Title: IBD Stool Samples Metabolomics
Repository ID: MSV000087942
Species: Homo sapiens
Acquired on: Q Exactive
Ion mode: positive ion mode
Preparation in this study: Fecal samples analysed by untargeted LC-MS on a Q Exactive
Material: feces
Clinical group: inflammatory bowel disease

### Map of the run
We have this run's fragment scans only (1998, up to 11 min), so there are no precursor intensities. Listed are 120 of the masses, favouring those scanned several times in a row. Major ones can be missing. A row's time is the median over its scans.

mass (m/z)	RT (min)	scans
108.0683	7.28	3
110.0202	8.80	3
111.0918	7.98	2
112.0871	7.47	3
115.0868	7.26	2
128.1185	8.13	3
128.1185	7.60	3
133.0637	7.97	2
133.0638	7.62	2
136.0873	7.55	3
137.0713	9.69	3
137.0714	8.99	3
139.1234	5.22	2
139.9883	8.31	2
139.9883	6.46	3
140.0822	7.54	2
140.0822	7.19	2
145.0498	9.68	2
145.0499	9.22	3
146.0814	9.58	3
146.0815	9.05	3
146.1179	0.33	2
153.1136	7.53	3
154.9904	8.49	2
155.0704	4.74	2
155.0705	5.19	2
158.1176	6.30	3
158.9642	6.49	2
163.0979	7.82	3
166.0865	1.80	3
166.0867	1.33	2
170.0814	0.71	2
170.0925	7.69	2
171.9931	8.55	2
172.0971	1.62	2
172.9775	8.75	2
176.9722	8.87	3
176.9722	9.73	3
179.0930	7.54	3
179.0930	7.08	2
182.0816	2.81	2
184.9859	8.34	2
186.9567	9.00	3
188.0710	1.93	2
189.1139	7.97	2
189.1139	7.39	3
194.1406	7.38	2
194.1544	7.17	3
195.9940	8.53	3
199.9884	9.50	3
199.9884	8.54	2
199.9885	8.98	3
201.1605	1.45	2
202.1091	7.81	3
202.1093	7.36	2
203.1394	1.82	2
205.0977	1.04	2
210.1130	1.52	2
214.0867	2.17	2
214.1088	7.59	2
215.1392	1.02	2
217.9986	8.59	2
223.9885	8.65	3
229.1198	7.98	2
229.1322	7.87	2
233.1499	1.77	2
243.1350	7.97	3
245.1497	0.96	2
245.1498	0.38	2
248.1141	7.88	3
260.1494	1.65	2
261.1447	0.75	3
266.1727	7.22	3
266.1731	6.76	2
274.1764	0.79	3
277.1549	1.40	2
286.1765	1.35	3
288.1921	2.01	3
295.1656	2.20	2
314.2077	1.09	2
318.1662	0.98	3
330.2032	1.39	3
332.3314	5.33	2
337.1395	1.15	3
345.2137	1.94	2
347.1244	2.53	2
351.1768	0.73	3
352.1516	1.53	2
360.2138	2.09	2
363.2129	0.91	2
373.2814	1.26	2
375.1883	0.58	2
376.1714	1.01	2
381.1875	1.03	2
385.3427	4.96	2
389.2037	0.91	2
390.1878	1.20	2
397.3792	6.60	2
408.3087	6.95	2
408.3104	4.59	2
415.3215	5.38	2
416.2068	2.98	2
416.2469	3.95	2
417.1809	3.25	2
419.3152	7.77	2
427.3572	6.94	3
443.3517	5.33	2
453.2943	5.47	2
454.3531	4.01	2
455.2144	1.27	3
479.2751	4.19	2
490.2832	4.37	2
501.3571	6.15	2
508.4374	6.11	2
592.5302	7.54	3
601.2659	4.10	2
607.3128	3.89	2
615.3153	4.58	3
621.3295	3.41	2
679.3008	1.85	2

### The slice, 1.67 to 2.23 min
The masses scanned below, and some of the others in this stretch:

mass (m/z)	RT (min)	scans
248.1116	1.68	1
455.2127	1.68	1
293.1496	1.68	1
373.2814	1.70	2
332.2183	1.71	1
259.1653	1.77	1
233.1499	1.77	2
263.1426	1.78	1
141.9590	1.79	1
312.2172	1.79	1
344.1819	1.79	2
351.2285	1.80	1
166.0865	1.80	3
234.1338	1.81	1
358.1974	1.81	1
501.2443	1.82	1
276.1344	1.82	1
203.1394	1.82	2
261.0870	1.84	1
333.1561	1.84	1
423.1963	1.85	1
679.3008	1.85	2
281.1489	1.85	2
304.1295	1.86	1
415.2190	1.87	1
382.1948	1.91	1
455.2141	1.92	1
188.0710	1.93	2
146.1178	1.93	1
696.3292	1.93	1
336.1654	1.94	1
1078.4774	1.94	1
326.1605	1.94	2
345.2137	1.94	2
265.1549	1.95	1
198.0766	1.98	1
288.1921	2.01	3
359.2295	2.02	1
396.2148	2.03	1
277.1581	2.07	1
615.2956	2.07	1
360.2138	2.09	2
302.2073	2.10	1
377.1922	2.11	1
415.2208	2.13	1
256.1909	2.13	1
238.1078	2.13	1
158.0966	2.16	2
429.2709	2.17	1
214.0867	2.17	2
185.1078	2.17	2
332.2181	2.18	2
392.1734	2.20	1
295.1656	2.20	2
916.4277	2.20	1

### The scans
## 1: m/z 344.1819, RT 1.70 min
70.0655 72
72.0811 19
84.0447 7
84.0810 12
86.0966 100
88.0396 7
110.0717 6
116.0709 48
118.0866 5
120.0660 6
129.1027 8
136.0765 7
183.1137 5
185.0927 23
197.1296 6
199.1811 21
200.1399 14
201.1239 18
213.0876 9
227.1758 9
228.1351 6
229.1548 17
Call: C15H26N3O6+; most likely C15H25N3O6 as [M+H]+. No structure assigned.

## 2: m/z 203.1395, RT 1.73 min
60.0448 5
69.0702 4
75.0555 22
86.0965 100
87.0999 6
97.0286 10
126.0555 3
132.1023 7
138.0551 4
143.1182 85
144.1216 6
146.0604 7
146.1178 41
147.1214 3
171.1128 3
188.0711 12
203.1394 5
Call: Peaks explained: 143.1182 C7H15N2O+, 86.0965 C5H12N+. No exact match. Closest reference: Gly-Ile, CCC(C)C(NC(=O)CN)C(=O)O ([M+H]+ 189.1234), shifted by +14.0157 (+CH2). Ion C9H19N2O3+, neutral C9H18N2O3. Likely change: one more CH2 (methylated form or homolog). The link is tentative.

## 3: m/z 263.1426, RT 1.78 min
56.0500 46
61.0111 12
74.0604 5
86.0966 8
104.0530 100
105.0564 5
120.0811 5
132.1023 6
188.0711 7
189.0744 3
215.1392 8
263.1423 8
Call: Fragment formulas: 104.0530 C4H10NS+, 86.0966 C5H12N+, 61.0111 C2H5S+, 56.0500 C3H6N+. Ion formula C11H23N2O3S+; adduct and structure open. Likely class: Carboxylic acids and derivatives.

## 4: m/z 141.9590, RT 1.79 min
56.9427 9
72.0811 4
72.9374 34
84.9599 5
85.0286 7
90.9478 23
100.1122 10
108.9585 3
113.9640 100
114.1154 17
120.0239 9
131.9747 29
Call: Likely inorganic or metal-containing ion.

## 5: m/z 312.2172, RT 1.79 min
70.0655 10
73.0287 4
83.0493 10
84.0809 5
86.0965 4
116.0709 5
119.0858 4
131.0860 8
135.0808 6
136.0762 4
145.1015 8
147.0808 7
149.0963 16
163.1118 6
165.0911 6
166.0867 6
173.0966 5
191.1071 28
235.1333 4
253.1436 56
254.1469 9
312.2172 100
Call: Assigned product ions: 253.1436 C14H21O4+, 149.0963 C10H13O+. C17H30NO4+; most likely C17H30NO4 as [M]+. No structure assigned.
Candidates for C17H30NO4 [M]+, with the chance of each: C[N+](C)(C)CCOC(=O)CC1CCC(=O)C1CC=CCCO (in silico), p=11%; other, p=89%

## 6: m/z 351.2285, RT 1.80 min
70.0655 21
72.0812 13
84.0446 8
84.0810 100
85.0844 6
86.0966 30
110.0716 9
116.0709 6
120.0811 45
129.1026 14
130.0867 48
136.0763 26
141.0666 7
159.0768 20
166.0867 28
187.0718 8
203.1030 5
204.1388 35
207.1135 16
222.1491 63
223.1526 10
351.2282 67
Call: Best ion formula, uncertain: C19H31N2O4+. This scan alone may not settle the call.

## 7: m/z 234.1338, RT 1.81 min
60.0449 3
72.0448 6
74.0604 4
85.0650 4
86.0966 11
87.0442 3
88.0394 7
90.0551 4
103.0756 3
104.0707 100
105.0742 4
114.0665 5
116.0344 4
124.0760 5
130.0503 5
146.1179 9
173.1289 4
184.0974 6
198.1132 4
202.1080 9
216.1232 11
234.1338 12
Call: Precursor loses H2O to 216.1232. Tentatively Methyl pantothenate, COC(=O)CCNC(=O)C(O)C(C)(C)CO (C10H19NO5, [M+H]+).
Candidates for C10H19NO5 [M+H]+, with the chance of each: Methyl pantothenate, COC(=O)CCNC(=O)C(O)C(C)(C)CO, p=64%; other, p=36%

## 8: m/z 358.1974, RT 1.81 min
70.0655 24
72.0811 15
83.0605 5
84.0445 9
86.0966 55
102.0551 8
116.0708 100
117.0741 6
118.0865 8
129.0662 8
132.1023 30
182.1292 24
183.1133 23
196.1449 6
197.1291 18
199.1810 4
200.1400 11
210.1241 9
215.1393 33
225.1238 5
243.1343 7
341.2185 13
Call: Assigned ions: 215.1393 C10H19N2O3+, 182.1292 C9H16N3O+, 132.1023 C6H14NO2+, 116.0708 C5H10NO2+, 86.0966 C5H12N+, 70.0655 C4H8N+. Tentatively Glu-Leu-Pro, CC(C)CC(NC(=O)C(N)CCC(=O)O)C(=O)N1CCCC1C(=O)O or a related isomer (C16H27N3O6, [M+H]+). Likely class: Carboxylic acids and derivatives.
Candidates for C16H27N3O6 [M+H]+, with the chance of each: Glu-Leu-Pro, CC(C)CC(NC(=O)C(N)CCC(=O)O)C(=O)N1CCCC1C(=O)O, p=40%; Glu-Ile-Pro, CCC(C)C(NC(=O)C(N)CCC(=O)O)C(=O)N1CCCC1C(=O)O, p=5%; other, p=55%

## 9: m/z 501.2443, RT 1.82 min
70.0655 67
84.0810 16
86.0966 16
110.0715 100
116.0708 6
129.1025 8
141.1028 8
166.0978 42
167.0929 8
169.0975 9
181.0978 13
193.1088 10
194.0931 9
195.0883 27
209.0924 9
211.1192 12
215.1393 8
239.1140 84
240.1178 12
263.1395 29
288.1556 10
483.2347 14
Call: Peaks explained: 239.1140 C10H15N4O3+, 110.0715 C5H8N3+, 70.0655 C4H8N+. C24H33N6O6+; most likely C24H32N6O6 as [M+H]+. No structure assigned. Likely class: Polypeptides.
Candidates for C24H32N6O6 [M+H]+, with the chance of each: CC(O)C(NC(=O)C(N)Cc1cnc[nH]1)C(=O)N1CCCC1C(=O)NC(Cc1ccccc1)C(=O)O (in silico), p=21%; other, p=79%

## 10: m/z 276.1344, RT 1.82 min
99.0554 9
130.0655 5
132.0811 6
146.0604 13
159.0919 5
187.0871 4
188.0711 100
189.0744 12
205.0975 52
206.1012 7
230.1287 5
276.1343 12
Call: Peaks explained: 205.0975 C11H13N2O2+, 188.0711 C11H10NO2+, 146.0604 C9H8NO+, 99.0554 C4H7N2O+. Likely Alanyl-tryptophan, CC(N)C(=O)NC(Cc1c[nH]c2ccccc12)C(=O)O or a close isomer (C14H17N3O3, [M+H]+). Likely class: Carboxylic acids and derivatives.

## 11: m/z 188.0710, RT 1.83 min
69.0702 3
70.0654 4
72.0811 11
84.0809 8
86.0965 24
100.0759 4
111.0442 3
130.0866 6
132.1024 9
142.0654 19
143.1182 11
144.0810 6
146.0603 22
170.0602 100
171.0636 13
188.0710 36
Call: Assigned product ions: 170.0602 C11H8NO+, 146.0603 C9H8NO+, 142.0654 C10H8N+. Ion formula C11H10NO2+; adduct and structure open.

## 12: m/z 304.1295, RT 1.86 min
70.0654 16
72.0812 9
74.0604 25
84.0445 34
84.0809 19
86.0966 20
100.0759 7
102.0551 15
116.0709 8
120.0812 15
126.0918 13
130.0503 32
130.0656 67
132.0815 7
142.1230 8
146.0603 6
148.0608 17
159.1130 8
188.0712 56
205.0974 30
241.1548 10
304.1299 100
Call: Peaks explained: 205.0974 C11H13N2O2+, 188.0712 C11H10NO2+, 130.0656 C9H8N+, 130.0503 C5H8NO3+, 84.0445 C4H6NO+, 74.0604 C3H8NO+. Best ion formula, uncertain: C15H18N3O4+.
Candidates for C15H17N3O4 [M+H]+, with the chance of each: indol-3-ylacetylglutamine, NC(=O)CCC(NC(=O)Cc1c[nH]c2ccccc12)C(=O)O, p=39%; other, p=61%

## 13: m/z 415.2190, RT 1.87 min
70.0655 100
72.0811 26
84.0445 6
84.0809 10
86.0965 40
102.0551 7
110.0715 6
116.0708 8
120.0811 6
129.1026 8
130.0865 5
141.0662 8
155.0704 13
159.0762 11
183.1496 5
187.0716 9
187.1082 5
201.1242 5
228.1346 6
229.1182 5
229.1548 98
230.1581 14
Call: Peaks explained: 229.1548 C11H21N2O3+, 159.0762 C6H11N2O3+, 155.0704 C8H11O3+, 86.0965 C5H12N+, 72.0811 C4H10N+, 70.0655 C4H8N+. C18H31N4O7+; most likely C18H30N4O7 as [M+H]+. No structure assigned.

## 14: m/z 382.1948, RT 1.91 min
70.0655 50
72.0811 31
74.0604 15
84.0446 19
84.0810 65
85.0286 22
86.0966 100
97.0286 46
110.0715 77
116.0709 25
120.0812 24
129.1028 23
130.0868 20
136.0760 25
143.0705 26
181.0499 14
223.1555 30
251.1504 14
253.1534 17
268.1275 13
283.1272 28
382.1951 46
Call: Precursor loses C5H7NO3 to 253.1534. C16H29N3NaO6+; most likely C16H29N3O6 as [M+Na]+. No structure assigned. This ion alone may not settle the call.

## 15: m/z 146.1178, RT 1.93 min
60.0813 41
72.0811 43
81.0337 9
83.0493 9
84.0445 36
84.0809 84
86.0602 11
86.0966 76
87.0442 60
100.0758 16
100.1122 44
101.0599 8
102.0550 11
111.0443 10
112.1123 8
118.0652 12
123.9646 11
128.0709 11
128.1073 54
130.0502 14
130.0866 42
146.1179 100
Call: Assigned ions: 128.1073 C7H14NO+, 87.0442 C4H7O2+, 86.0966 C5H12N+, 84.0809 C5H10N+. Ion formula C7H16NO2+; adduct and structure open.

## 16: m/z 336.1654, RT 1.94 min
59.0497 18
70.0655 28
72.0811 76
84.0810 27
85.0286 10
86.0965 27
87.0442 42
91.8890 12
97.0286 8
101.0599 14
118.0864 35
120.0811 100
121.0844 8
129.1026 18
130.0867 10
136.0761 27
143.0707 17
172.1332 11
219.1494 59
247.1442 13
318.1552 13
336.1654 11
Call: Precursor loses H2O to 318.1552. Small ions: 120.0811 C8H10N+, 118.0864 C5H12NO2+, 87.0442 C4H7O2+, 72.0811 C4H10N+, 70.0655 C4H8N+. Often a marker: 120.0811 (phenylalanine immonium), 70.0655 (proline immonium); isomers are possible. Formula: undetermined. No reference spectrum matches.

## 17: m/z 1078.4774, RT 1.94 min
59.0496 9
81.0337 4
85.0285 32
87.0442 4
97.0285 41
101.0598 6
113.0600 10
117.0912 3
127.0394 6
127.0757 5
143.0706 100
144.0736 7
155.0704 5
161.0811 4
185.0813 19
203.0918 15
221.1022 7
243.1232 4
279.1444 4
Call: Small ions: 143.0706 C7H11O3+, 113.0600 C6H9O2+, 97.0285 C5H5O2+, 85.0285 C4H5O2+, 59.0496 C3H7O+. Formula: undetermined. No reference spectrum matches.

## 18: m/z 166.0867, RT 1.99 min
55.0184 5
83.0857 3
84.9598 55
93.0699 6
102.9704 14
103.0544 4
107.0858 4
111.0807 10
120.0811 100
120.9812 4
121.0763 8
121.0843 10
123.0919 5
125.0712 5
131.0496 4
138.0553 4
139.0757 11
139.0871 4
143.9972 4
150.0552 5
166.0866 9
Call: Peaks explained: 139.0757 C8H11O2+, 120.0811 C8H10N+, 111.0807 C7H11O+. Ion formula C9H12NO2+; adduct and structure open. Possibly formed in the source.

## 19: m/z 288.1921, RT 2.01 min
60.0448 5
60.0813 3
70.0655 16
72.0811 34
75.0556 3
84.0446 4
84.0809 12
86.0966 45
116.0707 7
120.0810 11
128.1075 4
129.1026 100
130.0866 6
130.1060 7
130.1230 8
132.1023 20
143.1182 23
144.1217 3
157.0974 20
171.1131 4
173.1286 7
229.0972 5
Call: Peaks explained: 143.1182 C7H15N2O+, 129.1026 C6H13N2O+, 86.0966 C5H12N+, 72.0811 C4H10N+. C13H26N3O4+; most likely C13H25N3O4 as [M+H]+. No structure assigned.
Candidates for C13H25N3O4 [M+H]+, with the chance of each: Gly-Ile-Val, CCC(C)C(NC(=O)CN)C(=O)NC(C(=O)O)C(C)C, p=7%; Gly-Val-Ile, CCC(C)C(NC(=O)C(NC(=O)CN)C(C)C)C(=O)O, p=6%; other, p=87%

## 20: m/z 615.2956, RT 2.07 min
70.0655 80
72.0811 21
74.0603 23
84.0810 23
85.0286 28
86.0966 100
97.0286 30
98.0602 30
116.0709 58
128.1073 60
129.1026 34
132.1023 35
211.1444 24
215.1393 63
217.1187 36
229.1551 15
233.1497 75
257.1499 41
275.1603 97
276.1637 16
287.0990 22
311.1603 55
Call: Small ions: 132.1023 C6H14NO2+, 128.1073 C7H14NO+, 116.0709 C5H10NO2+, 86.0966 C5H12N+, 70.0655 C4H8N+. Often a marker: 86.0966 (leucine or isoleucine immonium), 70.0655 (proline immonium); isomers are possible. Formula candidates: C21H43N8O13+, score 0.21. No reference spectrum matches.

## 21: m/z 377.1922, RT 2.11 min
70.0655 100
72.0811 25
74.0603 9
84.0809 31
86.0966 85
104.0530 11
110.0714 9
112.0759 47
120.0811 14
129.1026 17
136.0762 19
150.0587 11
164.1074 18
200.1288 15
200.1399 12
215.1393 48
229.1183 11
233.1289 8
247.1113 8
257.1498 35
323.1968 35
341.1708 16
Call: Precursor loses 2 H2O to 341.1708, C6H10O5 to 215.1393. Small ions: 112.0759 C6H10NO+, 86.0966 C5H12N+, 84.0809 C5H10N+, 72.0811 C4H10N+, 70.0655 C4H8N+. Often a marker: 86.0966 (leucine or isoleucine immonium), 84.0809 (lysine or pipecolate immonium), 70.0655 (proline immonium); isomers are possible. Formula candidates: C16H29N2O8+, score 0.46. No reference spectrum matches.

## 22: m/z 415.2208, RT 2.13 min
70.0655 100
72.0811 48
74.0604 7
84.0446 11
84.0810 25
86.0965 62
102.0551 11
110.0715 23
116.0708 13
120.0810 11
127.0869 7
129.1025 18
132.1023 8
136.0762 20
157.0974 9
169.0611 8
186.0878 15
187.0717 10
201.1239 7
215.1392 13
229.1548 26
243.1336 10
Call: Peaks explained: 86.0965 C5H12N+, 72.0811 C4H10N+, 70.0655 C4H8N+. C18H31N4O7+; most likely C18H30N4O7 as [M+H]+. No structure assigned. Likely class: Polypeptides.
Candidates for C18H30N4O7 [M+H]+, with the chance of each: CCC(C)C(NC(=O)C(CCC(=O)O)NC(=O)CNC(=O)C1CCCN1)C(=O)O (in silico), p=10%; CC(C)CC(NC(=O)C(CCC(=O)O)NC(=O)CNC(=O)C1CCCN1)C(=O)O (in silico), p=9%; other, p=81%

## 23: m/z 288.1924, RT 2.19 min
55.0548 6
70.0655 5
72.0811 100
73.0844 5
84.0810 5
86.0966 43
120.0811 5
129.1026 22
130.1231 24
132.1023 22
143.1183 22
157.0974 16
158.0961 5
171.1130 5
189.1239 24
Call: Peaks explained: 130.1231 C7H16NO+, 86.0966 C5H12N+, 72.0811 C4H10N+. C13H26N3O4+; most likely C13H25N3O4 as [M+H]+. No structure assigned. Likely class: Polypeptides.
Candidates for C13H25N3O4 [M+H]+, with the chance of each: Val-Gly-Ile, CCC(C)C(NC(=O)CNC(=O)C(N)C(C)C)C(=O)O, p=36%; Val-Gly-Leu, CC(C)CC(NC(=O)CNC(=O)C(N)C(C)C)C(=O)O, p=9%; other, p=55%

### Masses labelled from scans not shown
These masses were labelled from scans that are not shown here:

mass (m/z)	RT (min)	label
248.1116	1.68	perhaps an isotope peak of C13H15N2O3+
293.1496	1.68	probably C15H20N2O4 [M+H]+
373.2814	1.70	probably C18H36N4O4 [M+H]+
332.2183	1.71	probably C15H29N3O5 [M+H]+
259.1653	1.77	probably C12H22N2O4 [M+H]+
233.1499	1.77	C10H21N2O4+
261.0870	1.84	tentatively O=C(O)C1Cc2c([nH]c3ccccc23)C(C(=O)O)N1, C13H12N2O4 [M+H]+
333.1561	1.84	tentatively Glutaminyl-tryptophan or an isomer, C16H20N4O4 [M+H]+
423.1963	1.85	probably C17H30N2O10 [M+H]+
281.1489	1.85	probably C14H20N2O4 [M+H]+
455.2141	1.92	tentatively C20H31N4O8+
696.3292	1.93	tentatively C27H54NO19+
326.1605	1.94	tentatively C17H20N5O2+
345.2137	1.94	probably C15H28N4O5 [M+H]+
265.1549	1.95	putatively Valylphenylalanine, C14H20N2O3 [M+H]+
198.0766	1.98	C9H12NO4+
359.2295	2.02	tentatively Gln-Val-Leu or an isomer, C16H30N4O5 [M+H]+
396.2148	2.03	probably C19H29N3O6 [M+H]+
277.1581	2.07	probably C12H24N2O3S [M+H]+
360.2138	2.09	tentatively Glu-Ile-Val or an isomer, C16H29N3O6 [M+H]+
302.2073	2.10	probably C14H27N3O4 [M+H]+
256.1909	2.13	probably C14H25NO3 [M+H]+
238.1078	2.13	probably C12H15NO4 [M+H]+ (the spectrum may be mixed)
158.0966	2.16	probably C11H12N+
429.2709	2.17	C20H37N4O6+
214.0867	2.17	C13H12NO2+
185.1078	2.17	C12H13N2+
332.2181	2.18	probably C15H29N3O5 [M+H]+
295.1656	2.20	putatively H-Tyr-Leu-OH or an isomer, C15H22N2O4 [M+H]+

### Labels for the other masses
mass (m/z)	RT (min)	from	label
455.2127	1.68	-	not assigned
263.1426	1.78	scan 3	C11H23N2O3S+
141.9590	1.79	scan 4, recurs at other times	probably an inorganic or metal-containing ion (perhaps background, or a peak's tail)
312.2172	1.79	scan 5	probably C17H30NO4 [M]+
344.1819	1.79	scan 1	probably C15H25N3O6 [M+H]+
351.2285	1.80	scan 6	tentatively C19H31N2O4+
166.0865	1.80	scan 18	C9H12NO2+
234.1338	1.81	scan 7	tentatively Methyl pantothenate, C10H19NO5 [M+H]+
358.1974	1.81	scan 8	tentatively Glu-Leu-Pro or an isomer, C16H27N3O6 [M+H]+
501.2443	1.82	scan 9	probably C24H32N6O6 [M+H]+
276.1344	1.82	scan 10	likely Alanyl-tryptophan or an isomer, C14H17N3O3 [M+H]+
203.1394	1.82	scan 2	probably C9H18N2O3 [M+H]+
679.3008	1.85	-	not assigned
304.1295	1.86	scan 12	tentatively C15H18N3O4+
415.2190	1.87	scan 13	probably C18H30N4O7 [M+H]+
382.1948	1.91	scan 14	probably C16H29N3O6 [M+Na]+
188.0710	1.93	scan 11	C11H10NO2+
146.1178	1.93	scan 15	C7H16NO2+
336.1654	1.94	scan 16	not assigned
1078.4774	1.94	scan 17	not assigned
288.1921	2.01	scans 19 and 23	probably C13H25N3O4 [M+H]+
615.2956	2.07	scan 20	not assigned
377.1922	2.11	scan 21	not assigned
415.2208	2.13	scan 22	probably C18H30N4O7 [M+H]+
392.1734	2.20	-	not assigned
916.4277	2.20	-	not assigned